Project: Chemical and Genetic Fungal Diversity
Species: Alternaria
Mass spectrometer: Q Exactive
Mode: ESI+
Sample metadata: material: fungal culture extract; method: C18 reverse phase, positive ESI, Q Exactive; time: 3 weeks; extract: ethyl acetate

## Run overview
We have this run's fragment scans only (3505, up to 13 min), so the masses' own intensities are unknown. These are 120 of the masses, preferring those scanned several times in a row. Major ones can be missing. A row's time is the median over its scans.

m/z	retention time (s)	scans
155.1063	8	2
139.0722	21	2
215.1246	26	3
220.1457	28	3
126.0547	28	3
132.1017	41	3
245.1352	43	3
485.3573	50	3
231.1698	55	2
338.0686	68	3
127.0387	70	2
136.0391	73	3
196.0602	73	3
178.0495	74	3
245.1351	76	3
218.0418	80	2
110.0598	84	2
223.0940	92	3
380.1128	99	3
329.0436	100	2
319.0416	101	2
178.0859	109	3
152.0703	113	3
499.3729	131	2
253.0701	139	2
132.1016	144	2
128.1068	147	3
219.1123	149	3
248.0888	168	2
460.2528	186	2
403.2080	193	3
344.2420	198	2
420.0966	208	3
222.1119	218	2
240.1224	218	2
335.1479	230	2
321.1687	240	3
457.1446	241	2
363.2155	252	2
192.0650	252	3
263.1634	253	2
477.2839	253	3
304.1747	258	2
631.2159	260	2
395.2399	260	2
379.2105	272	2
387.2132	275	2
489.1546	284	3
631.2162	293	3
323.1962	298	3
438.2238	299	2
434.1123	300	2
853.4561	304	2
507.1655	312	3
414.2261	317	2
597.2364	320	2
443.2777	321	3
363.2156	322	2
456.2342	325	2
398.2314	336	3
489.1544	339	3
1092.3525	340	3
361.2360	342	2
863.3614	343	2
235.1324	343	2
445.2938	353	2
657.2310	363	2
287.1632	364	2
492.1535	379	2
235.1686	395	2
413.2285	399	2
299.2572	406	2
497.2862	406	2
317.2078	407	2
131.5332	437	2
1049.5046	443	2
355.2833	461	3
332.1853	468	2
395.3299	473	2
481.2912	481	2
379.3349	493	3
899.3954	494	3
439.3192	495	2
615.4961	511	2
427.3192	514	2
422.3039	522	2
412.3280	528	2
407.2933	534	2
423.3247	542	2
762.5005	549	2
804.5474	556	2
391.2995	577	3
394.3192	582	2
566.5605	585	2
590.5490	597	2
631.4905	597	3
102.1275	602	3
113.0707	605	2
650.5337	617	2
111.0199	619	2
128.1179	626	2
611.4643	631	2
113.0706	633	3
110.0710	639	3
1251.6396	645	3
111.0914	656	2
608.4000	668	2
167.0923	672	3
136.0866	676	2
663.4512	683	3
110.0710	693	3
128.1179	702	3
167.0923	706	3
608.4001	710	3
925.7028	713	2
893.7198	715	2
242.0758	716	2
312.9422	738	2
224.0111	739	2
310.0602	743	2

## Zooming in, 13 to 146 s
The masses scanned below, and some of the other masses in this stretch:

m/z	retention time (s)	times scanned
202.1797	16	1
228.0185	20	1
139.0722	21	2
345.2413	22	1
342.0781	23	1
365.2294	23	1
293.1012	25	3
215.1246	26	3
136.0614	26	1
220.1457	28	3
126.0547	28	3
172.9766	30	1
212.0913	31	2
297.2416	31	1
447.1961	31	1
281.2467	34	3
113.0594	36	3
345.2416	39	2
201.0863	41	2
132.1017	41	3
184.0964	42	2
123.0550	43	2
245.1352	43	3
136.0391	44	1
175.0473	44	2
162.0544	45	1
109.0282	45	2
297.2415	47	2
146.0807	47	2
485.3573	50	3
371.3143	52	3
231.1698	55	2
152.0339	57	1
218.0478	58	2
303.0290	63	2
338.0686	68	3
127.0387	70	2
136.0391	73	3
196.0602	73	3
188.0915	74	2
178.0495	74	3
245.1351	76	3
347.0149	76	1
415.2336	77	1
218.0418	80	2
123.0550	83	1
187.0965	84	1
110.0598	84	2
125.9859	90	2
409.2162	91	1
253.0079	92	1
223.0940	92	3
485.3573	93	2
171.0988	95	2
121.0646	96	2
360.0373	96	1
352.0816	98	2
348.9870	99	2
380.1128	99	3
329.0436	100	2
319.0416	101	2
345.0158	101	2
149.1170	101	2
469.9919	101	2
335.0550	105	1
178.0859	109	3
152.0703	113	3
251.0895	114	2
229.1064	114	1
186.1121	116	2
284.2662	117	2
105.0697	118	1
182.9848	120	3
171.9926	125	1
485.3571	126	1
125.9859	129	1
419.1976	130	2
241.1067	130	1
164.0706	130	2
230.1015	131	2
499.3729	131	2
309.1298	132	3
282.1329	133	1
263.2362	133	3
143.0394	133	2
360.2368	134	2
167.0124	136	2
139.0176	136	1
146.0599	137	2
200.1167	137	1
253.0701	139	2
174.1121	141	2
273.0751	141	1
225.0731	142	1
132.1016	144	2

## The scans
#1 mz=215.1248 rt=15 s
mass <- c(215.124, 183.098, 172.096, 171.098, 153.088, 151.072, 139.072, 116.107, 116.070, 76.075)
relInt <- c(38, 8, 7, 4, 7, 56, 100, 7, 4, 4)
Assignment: Tentatively 2-N,4-N-bis(methoxymethyl)-1,3,5-triazine-2,4,6-triamine, COCNc1nc(N)nc(NCOC)n1 (C7H14N6O2, [M+H]+). Confidence 0.67. Likely class: Triazines.
Possible structures for C7H14N6O2 [M+H]+ (probability): 2-N,4-N-bis(methoxymethyl)-1,3,5-triazine-2,4,6-triamine, COCNc1nc(N)nc(NCOC)n1 67%; 2-N,2-N-bis(methoxymethyl)-1,3,5-triazine-2,4,6-triamine, COCN(COC)c1nc(N)nc(N)n1 10%; other 23%
Fragment ions: 183.098: C6H11N6O+ (loss of CH4O); 215.124: precursor

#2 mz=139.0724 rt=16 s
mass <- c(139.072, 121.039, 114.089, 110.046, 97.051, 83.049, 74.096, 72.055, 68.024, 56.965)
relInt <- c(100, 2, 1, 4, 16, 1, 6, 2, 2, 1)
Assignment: Composition C4H7N6+; not identified further. May be an in-source fragment. Confidence 0.97.

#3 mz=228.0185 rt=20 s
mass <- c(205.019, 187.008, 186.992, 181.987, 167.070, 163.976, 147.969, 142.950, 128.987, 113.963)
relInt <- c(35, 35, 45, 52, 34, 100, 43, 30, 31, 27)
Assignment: Reads as inorganic or metal-containing ion. Confidence 0.80.

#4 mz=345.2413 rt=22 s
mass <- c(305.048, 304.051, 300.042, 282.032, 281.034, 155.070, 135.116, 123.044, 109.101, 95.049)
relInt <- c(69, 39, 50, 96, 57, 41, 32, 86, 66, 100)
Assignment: Composition C22H33O3+; not identified further. Confidence 0.99. Likely class: Prenol lipids.
Fragment ions: 95.049: C6H7O+; 109.101: C8H13+; 123.044: C7H7O2+; 135.116: C10H15+; 155.070: C8H11O3+ (loss of C14H22)

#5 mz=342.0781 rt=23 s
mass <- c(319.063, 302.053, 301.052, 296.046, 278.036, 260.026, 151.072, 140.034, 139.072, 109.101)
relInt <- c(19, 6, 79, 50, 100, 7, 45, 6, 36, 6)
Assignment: Low-mass fragments fit 140.034 C6H6NO3+, 109.101 C8H13+.

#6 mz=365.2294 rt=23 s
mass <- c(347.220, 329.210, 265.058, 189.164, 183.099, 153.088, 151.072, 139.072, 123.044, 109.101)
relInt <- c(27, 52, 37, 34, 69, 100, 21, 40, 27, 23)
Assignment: Precursor loses H2O to 347.220. Low-mass fragments fit 123.044 C7H7O2+, 109.101 C8H13+.

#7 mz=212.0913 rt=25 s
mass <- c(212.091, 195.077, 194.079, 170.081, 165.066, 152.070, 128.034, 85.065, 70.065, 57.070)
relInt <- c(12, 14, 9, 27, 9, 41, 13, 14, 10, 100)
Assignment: Composition C10H14NO4+; not identified further. Confidence 0.99.
Fragment ions: 57.070: C4H9+ (loss of C6H5NO4); 70.065: C4H8N+ (loss of C6H6O4); 85.065: C5H9O+ (loss of C5H5NO3); 128.034: C5H6NO3+ (loss of C5H8O); 152.070: C8H10NO2+ (loss of C2H4O2); 170.081: C8H12NO3+ (loss of C2H2O); 212.091: precursor

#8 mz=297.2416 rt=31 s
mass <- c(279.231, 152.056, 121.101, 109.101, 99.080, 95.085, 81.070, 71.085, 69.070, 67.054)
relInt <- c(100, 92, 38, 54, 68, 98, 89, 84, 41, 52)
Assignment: Composition C18H33O3+; not identified further. Confidence 1.00.
Fragment ions: 67.054: C5H7+; 69.070: C5H9+; 71.085: C5H11+; 81.070: C6H9+; 95.085: C7H11+; 99.080: C6H11O+ (loss of C12H22O2); 109.101: C8H13+ (loss of C10H20O3); 279.231: C18H31O2+ (loss of H2O)

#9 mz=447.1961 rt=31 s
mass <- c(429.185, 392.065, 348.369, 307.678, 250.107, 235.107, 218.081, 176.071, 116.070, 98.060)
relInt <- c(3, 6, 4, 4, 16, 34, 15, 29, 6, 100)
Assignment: C19H31N2O10+; most likely C19H30N2O10 as [M+H]+. No structure assigned. Confidence 0.85.
Fragment ions: 98.060: C5H8NO+; 116.070: C5H10NO2+; 176.071: C10H10NO2+; 218.081: C12H12NO3+; 235.107: C12H15N2O3+; 250.107: C13H16NO4+ (loss of C6H15NO6)

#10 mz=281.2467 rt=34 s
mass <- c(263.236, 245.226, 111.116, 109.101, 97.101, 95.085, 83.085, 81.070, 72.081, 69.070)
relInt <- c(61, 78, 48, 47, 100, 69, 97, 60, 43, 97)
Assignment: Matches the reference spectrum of FA 18:2: C18H32O2, ion [M+H]+. (fatty acid).
Fragment ions: 69.070: C5H9+; 81.070: C6H9+; 83.085: C6H11+ (loss of C12H22O2); 95.085: C7H11+ (loss of C11H22O2); 97.101: C7H13+ (loss of C11H20O2); 109.101: C8H13+ (loss of C10H20O2); 111.116: C8H15+ (loss of C10H18O2); 245.226: C18H29+ (loss of 2 H2O); 263.236: C18H31O+ (loss of H2O)

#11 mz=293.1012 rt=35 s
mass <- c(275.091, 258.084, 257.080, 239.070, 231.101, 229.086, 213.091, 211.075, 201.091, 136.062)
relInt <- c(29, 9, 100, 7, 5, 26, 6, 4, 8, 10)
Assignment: [M+H]+ of Altenuene (C15H16O6); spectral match. COc1cc(O)c2c(c1)C1=CC(O)C(O)CC1(C)OC2=O. Class: Benzopyrans.
Fragment ions: 201.091: C13H13O2+ (loss of C2H4O4); 211.075: C14H11O2+; 213.091: C14H13O2+ (loss of CH4O4); 229.086: C14H13O3+ (loss of CH2O2 + H2O); 231.101: C14H15O3+ (loss of CH2O3); 239.070: C15H11O3+ (loss of 3 H2O); 257.080: C15H13O4+ (loss of 2 H2O); 275.091: C15H15O5+ (loss of H2O)

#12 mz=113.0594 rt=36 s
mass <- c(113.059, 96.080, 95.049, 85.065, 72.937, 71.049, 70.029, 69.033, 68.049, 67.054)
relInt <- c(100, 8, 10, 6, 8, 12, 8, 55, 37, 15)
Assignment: Composition C6H9O2+; not identified further. Confidence 1.00.
Possible structures for C6H10O3 [M+H-H2O]+ (probability): (Hydroxyethyl)methacrylate, C=C(C)C(=O)OCCO 14%; other 86%
Fragment ions: 67.054: C5H7+ (loss of CH2O2); 69.033: C4H5O+ (loss of C2H4O); 71.049: C4H7O+ (loss of C2H2O); 85.065: C5H9O+ (loss of CO); 95.049: C6H7O+ (loss of H2O); 113.059: precursor

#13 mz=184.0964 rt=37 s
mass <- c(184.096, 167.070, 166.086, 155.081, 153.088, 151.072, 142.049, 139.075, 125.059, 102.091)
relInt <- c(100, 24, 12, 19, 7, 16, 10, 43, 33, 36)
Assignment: Composition C9H14NO3+; not identified further. Confidence 0.99.
Fragment ions: 102.091: C5H12NO+ (loss of C4H2O2); 125.059: C7H9O2+ (loss of C2H5NO); 139.075: C8H11O2+ (loss of CH3NO); 142.049: C6H8NO3+ (loss of C3H6); 166.086: C9H12NO2+ (loss of H2O); 167.070: C9H11O3+ (loss of NH3); 184.096: precursor

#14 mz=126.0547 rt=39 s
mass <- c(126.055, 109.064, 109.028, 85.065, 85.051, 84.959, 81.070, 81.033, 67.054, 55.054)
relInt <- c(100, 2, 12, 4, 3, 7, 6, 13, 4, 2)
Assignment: Composition C6H8NO2+; not identified further. Confidence 0.97.
Fragment ions: 55.054: C4H7+ (loss of C2HNO2); 67.054: C5H7+ (loss of CHNO2); 81.033: C5H5O+ (loss of CH3NO); 109.028: C6H5O2+ (loss of NH3); 126.055: precursor

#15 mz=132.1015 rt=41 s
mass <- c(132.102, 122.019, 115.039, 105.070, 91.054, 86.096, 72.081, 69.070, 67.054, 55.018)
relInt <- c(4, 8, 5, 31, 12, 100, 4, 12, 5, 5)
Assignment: C6H14NO2+; most likely C6H13NO2 as [M+H]+. No structure assigned. Confidence 0.98. Likely class: Carboxylic acids and derivatives.
Possible structures for C6H13NO2 [M+H]+ (probability): Leucine, CC(C)CC(N)C(=O)O 15%; Isoleucine, CCC(C)C(N)C(=O)O 4%; Norleucine, CCCCC(N)C(=O)O 4%; other 77%
Fragment ions: 55.018: C3H3O+; 67.054: C5H7+; 69.070: C5H9+ (loss of CH5NO2); 72.081: C4H10N+ (loss of C2H4O2); 86.096: C5H12N+ (loss of CH2O2); 132.102: precursor

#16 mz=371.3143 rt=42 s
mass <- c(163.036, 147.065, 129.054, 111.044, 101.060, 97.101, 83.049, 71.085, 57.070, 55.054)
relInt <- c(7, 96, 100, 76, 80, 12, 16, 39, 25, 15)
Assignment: Di(2-ethylhexyl) adipate, C22H42O4, [M+H]+, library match (level 2). SMILES CCCCC(CC)COC(=O)CCCCC(=O)OCC(CC)CCCC. Belongs to Lipids and lipid-like molecules / Fatty Acyls.
Fragment ions: 55.054: C4H7+; 57.070: C4H9+ (*CCCC); 71.085: C5H11+; 83.049: C5H7O+; 101.060: C5H9O2+; 111.044: C6H7O2+; 129.054: C6H9O3+; 147.065: C6H11O4+

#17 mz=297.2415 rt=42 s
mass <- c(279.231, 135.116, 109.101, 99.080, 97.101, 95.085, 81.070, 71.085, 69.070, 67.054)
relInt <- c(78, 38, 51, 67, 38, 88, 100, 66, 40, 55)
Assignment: Composition C18H33O3+; not identified further. Confidence 1.00.
Fragment ions: 67.054: C5H7+; 69.070: C5H9+; 71.085: C5H11+; 81.070: C6H9+; 95.085: C7H11+; 97.101: C7H13+; 99.080: C6H11O+ (loss of C12H22O2); 109.101: C8H13+ (loss of C10H20O3); 135.116: C10H15+ (loss of C8H18O3); 279.231: C18H31O2+ (loss of H2O)

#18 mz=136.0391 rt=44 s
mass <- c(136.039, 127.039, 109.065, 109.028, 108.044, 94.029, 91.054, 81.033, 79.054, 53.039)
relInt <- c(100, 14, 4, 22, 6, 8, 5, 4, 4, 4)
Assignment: Composition C7H6NO2+; not identified further. Confidence 0.98.
Fragment ions: 53.039: C4H5+ (loss of C3HNO2); 81.033: C5H5O+ (loss of C2HNO); 94.029: C5H4NO+ (loss of C2H2O); 108.044: C6H6NO+ (loss of CO); 109.028: C6H5O2+ (loss of HCN); 136.039: precursor

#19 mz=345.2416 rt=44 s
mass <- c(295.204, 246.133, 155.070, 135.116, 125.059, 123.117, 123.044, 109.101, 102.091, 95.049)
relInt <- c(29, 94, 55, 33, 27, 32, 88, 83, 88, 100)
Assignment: Composition C22H33O3+; not identified further. Confidence 1.00. Likely class: Prenol lipids.
Fragment ions: 95.049: C6H7O+; 109.101: C8H13+; 123.044: C7H7O2+; 123.117: C9H15+; 125.059: C7H9O2+; 135.116: C10H15+; 155.070: C8H11O3+ (loss of C14H22); 295.204: C21H27O+

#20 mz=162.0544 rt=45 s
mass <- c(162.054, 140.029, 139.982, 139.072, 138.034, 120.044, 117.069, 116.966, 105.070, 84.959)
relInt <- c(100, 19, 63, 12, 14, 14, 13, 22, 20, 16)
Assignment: Best ion formula, uncertain: C9H8NO2+. Much of the strong signal is not assigned to this ion.

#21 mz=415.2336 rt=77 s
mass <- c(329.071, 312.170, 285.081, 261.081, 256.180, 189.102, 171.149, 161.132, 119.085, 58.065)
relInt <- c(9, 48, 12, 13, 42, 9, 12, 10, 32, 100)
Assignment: Tentatively Tentoxin, CC(C)CC1NC(=O)C(C)N(C)C(=O)CNC(=O)C(=Cc2ccccc2)N(C)C1=O or a related isomer (C22H30N4O4, [M+H]+). Confidence 0.68. Likely class: Carboxylic acids and derivatives.
Fragment ions: 58.065: C3H8N+; 119.085: C9H11+; 161.132: C12H17+; 171.149: C9H19N2O+; 189.102: C11H13N2O+; 256.180: C16H22N3+ (loss of C6H9NO4); 312.170: C18H22N3O2+ (loss of C4H9NO2)

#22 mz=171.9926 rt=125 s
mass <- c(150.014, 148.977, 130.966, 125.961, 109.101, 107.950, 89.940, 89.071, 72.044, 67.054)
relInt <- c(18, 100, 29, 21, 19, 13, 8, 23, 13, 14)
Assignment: Reads as inorganic or metal-containing ion. Confidence 0.80.

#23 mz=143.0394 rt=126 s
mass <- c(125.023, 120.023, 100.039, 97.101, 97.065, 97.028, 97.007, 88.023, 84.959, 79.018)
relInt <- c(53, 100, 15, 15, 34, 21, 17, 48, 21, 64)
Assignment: Low-mass fragments fit 97.065 C6H9O+.

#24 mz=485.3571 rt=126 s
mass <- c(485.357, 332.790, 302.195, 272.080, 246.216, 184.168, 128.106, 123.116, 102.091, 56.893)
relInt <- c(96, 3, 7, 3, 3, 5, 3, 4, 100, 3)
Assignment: [M+H]+ of C26H48N2O6, probably CC1(C)CC(OC(=O)CCC(=O)OC2CC(C)(C)N(CCO)C(C)(C)C2)CC(C)(C)N1CCO. Confidence 0.71. Likely class: Piperidines.
Possible structures for C26H48N2O6 [M+H]+ (probability): CC1(C)CC(OC(=O)CCC(=O)OC2CC(C)(C)N(CCO)C(C)(C)C2)CC(C)(C)N1CCO 71%; CCON1C(C)(C)CC(OC(=O)CCC(=O)OC2CC(C)(C)N(OCC)C(C)(C)C2)CC1(C)C 4%; other 25%
Fragment ions: 102.091: C5H12NO+; 123.116: C9H15+; 302.195: C15H28NO5+ (*OC(=O)CCC(=O)OC1CC(C)(C)N(CCO)C(C)(C)C1); 485.357: precursor

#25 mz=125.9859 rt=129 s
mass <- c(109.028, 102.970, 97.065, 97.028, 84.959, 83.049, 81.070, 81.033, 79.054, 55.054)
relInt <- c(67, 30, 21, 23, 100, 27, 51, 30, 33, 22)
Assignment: Unknown.

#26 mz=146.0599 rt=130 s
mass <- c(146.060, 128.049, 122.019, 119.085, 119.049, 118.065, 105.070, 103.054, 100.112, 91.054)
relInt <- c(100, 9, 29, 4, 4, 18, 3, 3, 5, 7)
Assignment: Best ion formula, uncertain: C9H8NO+. Confidence 0.88.
Fragment ions: 91.054: C7H7+ (loss of C2HNO); 103.054: C8H7+ (loss of HNCO); 118.065: C8H8N+ (loss of CO); 119.049: C8H7O+ (loss of HCN); 128.049: C9H6N+ (loss of H2O); 146.060: precursor

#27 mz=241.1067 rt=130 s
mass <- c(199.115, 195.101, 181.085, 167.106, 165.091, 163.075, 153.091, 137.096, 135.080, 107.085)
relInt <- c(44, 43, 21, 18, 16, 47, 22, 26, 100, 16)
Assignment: C12H17O5+; most likely C12H16O5 as [M+H]+. No structure assigned. Confidence 0.90.
Fragment ions: 107.085: C8H11+ (loss of C4H6O5); 135.080: C9H11O+ (loss of C3H6O4); 137.096: C9H13O+ (loss of C3H4O4); 153.091: C9H13O2+ (loss of C3H4O3); 163.075: C10H11O2+ (loss of C2H6O3); 165.091: C10H13O2+ (loss of C2H4O3); 167.106: C10H15O2+ (loss of C2H2O3); 181.085: C10H13O3+ (loss of C2H4O2); 195.101: C11H15O3+ (loss of CH2O2)

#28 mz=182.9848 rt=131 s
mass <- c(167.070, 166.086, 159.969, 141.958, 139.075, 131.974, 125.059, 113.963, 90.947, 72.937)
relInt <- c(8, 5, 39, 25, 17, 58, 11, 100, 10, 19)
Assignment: Reads as inorganic or metal-containing ion. Confidence 0.80.

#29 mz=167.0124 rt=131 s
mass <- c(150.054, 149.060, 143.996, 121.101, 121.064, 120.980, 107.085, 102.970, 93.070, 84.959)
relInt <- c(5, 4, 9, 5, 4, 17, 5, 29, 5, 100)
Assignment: Reads as inorganic or metal-containing ion. Confidence 0.80.

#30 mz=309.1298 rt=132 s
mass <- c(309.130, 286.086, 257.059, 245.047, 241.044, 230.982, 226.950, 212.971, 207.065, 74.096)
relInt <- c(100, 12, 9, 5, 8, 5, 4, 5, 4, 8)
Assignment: Composition C14H22NaO6+; not identified further. A better scan would help confirm this.

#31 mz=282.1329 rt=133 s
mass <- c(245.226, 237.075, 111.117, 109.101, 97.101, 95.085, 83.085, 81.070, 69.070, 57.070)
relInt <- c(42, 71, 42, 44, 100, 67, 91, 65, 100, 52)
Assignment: C14H20NO5+; most likely C14H16O5 as [M+NH4]+. No structure assigned. Confidence 0.81.
Possible structures for C14H16O5 [M+NH4]+ (probability): ethyl 4,6-dimethoxy-3-methyl-1-benzofuran-2-carboxylate, CCOC(=O)c1oc2cc(OC)cc(OC)c2c1C 12%; CCOC(=O)c1c(C)oc2cc(OCC)c(O)cc12 8%; ethyl 5,6-dimethoxy-2-methyl-1-benzofuran-3-carboxylate, CCOC(=O)c1c(C)oc2cc(OC)c(OC)cc12 8%; other 72%
Fragment ions: 57.070: C4H9+; 69.070: C5H9+; 81.070: C6H9+; 83.085: C6H11+ (loss of C8H9NO5); 95.085: C7H11+ (loss of C7H9NO5); 97.101: C7H13+ (loss of C7H7NO5); 109.101: C8H13+ (loss of C6H7NO5); 111.117: C8H15+ (loss of C6H5NO5); 237.075: C12H13O5+ (loss of C2H7N)

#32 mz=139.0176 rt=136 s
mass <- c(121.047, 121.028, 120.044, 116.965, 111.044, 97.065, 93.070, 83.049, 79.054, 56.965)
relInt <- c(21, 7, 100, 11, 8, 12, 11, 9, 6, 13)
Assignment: Unknown.

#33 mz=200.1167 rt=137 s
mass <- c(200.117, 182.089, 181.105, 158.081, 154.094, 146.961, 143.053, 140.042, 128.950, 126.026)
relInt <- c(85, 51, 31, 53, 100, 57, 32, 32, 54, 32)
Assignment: Low-mass fragments fit 158.081 C7H12NO3+.

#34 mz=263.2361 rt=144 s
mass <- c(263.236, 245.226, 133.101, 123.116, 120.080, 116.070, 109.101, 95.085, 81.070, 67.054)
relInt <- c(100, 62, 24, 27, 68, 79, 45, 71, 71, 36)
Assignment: Precursor loses H2O to 245.226. Low-mass fragments fit 133.101 C10H13+, 123.116 C9H15+, 109.101 C8H13+, 95.085 C7H11+, 81.070 C6H9+, 67.054 C5H7+.

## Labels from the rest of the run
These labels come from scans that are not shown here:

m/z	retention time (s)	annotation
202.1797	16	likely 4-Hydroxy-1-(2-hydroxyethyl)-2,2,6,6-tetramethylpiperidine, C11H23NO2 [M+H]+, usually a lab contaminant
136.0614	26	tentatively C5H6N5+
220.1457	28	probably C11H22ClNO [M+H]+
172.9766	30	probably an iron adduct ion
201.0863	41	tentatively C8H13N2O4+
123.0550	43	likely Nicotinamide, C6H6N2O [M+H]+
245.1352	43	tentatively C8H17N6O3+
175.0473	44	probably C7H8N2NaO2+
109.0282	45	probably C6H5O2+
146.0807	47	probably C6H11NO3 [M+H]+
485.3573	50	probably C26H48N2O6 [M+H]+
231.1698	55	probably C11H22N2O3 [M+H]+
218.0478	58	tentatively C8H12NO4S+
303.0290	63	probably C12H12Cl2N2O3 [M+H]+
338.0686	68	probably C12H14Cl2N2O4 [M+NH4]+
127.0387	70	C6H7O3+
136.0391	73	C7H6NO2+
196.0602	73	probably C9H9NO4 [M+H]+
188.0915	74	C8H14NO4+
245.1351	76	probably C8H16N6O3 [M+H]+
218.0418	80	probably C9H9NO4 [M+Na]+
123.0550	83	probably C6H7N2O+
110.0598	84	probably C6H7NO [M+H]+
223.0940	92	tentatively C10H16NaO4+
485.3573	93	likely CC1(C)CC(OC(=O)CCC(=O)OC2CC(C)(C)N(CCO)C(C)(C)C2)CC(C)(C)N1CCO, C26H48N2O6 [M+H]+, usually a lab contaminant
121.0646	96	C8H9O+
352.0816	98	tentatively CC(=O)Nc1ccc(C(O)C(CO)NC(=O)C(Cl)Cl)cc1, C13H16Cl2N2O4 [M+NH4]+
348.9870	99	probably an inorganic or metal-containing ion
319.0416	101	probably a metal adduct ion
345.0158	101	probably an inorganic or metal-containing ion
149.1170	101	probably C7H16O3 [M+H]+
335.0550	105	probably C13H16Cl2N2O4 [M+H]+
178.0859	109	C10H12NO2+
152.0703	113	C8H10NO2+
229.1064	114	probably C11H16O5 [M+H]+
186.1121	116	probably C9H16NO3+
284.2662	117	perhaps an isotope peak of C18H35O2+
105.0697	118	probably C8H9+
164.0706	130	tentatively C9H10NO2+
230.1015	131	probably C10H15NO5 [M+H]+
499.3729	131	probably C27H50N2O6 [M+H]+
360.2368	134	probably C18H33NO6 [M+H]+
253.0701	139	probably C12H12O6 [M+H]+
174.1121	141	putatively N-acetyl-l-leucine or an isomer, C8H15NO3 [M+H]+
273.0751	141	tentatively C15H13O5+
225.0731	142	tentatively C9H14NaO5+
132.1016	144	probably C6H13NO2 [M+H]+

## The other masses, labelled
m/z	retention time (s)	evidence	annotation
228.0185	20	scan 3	probably an inorganic or metal-containing ion
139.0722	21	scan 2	C4H7N6+
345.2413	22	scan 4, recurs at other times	C22H33O3+ (perhaps background, or a peak's tail)
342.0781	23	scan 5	not assigned
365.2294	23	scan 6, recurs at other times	not assigned (perhaps background, or a peak's tail)
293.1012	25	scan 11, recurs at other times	putatively Altenuene, C15H16O6 [M+H]+ (perhaps background, or a peak's tail)
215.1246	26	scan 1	tentatively 2-N,4-N-bis(methoxymethyl)-1,3,5-triazine-2,4,6-triamine, C7H14N6O2 [M+H]+, usually a lab contaminant
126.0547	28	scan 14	C6H8NO2+
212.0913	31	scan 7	C10H14NO4+
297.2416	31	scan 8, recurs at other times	C18H33O3+ (perhaps background, or a peak's tail)
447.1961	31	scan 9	probably C19H30N2O10 [M+H]+
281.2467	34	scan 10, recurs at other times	putatively FA 18:2, C18H32O2 [M+H]+ (perhaps background, or a peak's tail)
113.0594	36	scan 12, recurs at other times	C6H9O2+ (perhaps background, or a peak's tail)
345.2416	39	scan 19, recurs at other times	C22H33O3+ (perhaps background, or a peak's tail)
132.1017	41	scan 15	probably C6H13NO2 [M+H]+
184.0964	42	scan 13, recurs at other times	C9H14NO3+ (perhaps background, or a peak's tail)
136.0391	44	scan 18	C7H6NO2+
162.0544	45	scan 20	tentatively C9H8NO2+ (the spectrum may be mixed)
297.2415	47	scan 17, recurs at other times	C18H33O3+ (perhaps background, or a peak's tail)
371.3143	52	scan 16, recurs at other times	putatively Di(2-ethylhexyl) adipate, C22H42O4 [M+H]+, usually a lab contaminant (perhaps background, or a peak's tail)
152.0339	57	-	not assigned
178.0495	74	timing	probably [M+H-H2O]+ of the molecule that gives 196.0602 (C9H9NO4)
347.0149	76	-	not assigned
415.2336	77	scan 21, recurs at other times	tentatively Tentoxin or an isomer, C22H30N4O4 [M+H]+ (perhaps background, or a peak's tail)
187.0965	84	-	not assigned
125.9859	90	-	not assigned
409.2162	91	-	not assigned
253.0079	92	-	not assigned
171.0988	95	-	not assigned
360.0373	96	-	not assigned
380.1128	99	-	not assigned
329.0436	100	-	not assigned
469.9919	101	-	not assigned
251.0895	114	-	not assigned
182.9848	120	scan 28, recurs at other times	probably an inorganic or metal-containing ion (perhaps background, or a peak's tail)
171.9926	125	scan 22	probably an inorganic or metal-containing ion
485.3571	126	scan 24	likely CC1(C)CC(OC(=O)CCC(=O)OC2CC(C)(C)N(CCO)C(C)(C)C2)CC(C)(C)N1CCO, C26H48N2O6 [M+H]+, usually a lab contaminant
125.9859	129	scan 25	not assigned
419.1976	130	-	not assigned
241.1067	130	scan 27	probably C12H16O5 [M+H]+
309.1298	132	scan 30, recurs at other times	probably C14H22NaO6+ (perhaps background, or a peak's tail)
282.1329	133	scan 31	probably C14H16O5 [M+NH4]+
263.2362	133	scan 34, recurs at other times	not assigned (perhaps background, or a peak's tail)
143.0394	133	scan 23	not assigned
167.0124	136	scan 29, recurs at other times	probably an inorganic or metal-containing ion (perhaps background, or a peak's tail)
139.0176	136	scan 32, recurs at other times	not assigned (perhaps background, or a peak's tail)
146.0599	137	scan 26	tentatively C9H8NO+
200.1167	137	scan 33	not assigned

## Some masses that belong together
- At 73 s, 2 masses probably come from one molecule, C9H9NO4: 196.0602 [M+H]+ and 178.0495 [M+H-H2O]+.